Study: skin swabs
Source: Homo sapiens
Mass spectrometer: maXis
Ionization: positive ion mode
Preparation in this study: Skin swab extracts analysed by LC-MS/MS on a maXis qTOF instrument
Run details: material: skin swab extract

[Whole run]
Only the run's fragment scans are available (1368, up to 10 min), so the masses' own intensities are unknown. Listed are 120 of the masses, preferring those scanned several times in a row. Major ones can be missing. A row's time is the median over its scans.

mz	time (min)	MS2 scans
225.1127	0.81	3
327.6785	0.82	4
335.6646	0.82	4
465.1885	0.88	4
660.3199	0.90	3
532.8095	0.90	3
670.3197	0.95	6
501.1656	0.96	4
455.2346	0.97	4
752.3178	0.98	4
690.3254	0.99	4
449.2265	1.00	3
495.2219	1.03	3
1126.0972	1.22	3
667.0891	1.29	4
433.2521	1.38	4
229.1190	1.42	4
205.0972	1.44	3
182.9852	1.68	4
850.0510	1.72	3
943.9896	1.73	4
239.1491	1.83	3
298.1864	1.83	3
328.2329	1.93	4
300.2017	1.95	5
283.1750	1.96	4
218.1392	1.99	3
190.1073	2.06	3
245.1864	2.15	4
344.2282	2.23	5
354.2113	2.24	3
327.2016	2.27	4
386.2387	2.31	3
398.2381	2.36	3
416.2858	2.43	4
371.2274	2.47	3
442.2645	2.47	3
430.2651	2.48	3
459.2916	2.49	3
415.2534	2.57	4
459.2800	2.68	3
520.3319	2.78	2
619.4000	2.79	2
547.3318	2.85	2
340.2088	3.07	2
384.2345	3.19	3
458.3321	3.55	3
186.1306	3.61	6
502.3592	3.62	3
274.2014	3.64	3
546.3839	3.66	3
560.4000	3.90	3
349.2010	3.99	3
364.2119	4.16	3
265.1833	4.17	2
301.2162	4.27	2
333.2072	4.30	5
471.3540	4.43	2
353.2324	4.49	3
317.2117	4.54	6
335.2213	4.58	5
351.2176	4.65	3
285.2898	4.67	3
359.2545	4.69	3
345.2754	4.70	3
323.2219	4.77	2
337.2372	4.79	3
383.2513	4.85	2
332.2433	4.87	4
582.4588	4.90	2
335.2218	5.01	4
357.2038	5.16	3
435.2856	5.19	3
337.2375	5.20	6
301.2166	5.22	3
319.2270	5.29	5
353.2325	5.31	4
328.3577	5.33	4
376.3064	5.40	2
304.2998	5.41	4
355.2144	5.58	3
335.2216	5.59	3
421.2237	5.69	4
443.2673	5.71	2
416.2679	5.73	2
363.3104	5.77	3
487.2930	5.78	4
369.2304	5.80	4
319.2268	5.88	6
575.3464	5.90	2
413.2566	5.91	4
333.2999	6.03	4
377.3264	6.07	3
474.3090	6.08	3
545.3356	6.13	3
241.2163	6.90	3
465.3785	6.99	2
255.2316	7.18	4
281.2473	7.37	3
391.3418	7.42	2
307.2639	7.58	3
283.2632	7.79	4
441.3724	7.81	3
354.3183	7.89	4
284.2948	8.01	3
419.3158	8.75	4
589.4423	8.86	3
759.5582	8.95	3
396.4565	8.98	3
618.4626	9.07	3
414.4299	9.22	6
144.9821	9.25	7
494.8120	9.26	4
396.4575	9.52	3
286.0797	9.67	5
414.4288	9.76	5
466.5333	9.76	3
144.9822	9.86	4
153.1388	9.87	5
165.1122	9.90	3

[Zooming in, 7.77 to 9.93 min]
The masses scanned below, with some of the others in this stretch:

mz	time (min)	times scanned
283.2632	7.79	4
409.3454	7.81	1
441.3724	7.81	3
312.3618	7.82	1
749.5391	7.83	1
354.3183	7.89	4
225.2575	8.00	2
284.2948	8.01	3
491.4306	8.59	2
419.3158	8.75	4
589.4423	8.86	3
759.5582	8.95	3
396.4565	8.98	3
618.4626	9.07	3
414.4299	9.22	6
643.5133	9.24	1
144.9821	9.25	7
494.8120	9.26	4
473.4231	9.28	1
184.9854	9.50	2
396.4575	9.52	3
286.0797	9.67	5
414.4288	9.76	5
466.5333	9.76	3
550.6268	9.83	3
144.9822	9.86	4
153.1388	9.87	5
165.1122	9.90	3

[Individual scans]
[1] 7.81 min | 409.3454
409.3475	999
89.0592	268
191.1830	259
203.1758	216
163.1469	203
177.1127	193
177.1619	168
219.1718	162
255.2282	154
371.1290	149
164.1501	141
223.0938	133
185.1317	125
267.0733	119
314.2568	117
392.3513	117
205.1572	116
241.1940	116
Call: Tentative composition C29H45O+. This scan alone may not settle the call.

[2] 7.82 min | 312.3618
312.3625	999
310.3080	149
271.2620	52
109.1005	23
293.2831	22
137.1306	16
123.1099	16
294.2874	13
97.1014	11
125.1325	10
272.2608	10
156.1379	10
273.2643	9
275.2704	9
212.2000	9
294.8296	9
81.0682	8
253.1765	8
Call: Fragments with one fitting formula: 97.1014 C7H13+.

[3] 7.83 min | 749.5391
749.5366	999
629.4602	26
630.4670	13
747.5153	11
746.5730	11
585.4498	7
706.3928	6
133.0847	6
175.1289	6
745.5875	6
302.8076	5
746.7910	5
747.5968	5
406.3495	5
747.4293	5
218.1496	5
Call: Tentative composition C38H78NaO12+. This ion alone may not settle the call.

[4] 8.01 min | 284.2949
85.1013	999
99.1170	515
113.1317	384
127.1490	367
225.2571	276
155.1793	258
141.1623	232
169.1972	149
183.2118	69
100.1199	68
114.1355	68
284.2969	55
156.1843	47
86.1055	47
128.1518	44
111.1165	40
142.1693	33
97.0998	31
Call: Ion formula C18H38NO+; adduct and structure open.
Assigned peaks:
  284.2969 = precursor
  225.2571 = C16H33+ (loss of C2H5NO)
  183.2118 = C13H27+
  155.1793 = C11H23+
  141.1623 = C10H21+
  127.1490 = C9H19+
  113.1317 = C8H17+
  99.1170 = C7H15+
  85.1013 = C6H13+

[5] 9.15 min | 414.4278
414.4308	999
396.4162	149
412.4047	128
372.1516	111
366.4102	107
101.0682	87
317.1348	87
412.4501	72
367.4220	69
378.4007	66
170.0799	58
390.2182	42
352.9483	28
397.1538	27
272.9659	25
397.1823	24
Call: Tentative composition C26H56NO2+. This scan alone may not settle the call.

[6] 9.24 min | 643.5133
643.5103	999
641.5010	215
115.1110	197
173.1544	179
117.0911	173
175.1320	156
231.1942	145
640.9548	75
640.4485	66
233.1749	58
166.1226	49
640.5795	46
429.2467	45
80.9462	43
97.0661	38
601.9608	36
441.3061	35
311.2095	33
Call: Tentative formulas, best first: C37H71O8+, score 0.52. If right, neutral C37H70O8, [M+H]+. Under C37H71O8+: fragment formulas: 311.2095 C14H31O7+, 233.1749 C12H25O4+, 231.1942 C13H27O3+, 175.1320 C9H19O3+, 173.1544 C10H21O2+, 117.0911 C6H13O2+, 115.1110 C7H15O+, 97.0661 C6H9O+.

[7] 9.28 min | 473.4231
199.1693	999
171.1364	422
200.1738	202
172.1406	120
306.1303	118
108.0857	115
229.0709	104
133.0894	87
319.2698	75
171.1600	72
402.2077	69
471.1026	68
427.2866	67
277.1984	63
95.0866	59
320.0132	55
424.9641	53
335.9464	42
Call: Fragments with one fitting formula: 95.0866 C7H11+. Tentative formulas, best first: C28H57O5+, score 0.16.

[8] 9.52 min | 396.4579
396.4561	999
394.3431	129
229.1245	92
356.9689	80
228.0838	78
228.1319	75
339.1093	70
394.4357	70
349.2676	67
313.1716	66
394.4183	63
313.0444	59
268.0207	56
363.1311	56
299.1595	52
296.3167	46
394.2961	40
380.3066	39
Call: Tentative composition C27H58N+. This scan alone may not settle the call.

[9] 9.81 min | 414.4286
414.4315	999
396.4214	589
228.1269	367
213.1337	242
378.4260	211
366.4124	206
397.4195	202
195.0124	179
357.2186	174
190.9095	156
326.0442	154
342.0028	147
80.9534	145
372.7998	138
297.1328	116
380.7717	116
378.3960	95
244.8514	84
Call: Tentative composition C26H56NO2+. This scan alone may not settle the call. Much of the strong signal is not assigned to this ion.

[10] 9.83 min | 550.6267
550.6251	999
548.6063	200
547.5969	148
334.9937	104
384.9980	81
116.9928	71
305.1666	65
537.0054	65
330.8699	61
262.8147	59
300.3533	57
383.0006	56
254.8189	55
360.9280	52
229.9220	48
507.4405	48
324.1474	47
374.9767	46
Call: Tentative composition C38H80N+.

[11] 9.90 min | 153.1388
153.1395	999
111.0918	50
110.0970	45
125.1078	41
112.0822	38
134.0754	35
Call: Ion formula C9H17N2+; adduct and structure open.
Assigned peaks:
  153.1395 = precursor
  125.1078 = C7H13N2+ (loss of C2H4)
  111.0918 = C6H11N2+ (loss of C3H6)
  110.0970 = C7H12N+ (loss of C2H5N)

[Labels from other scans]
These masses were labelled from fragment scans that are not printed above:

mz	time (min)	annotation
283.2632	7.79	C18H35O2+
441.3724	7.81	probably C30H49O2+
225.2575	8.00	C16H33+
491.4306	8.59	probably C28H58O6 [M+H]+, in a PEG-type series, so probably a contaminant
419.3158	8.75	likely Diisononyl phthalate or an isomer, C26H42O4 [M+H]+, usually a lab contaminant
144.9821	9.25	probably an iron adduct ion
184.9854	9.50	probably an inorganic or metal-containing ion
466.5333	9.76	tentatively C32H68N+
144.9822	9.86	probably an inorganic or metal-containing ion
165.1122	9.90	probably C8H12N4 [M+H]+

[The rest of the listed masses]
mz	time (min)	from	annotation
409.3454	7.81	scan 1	tentatively C29H45O+
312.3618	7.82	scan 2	unlabelled
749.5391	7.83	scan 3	tentatively C38H78NaO12+
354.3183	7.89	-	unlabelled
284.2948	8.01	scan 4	C18H38NO+
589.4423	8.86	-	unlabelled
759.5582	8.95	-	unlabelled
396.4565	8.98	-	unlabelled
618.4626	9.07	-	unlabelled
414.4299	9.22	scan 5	tentatively C26H56NO2+
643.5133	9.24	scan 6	unlabelled
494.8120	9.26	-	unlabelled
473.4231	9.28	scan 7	unlabelled
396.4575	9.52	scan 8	tentatively C27H58N+
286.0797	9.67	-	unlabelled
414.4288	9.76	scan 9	tentatively C26H56NO2+ (the spectrum may be mixed)
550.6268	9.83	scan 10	tentatively C38H80N+
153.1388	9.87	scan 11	C9H17N2+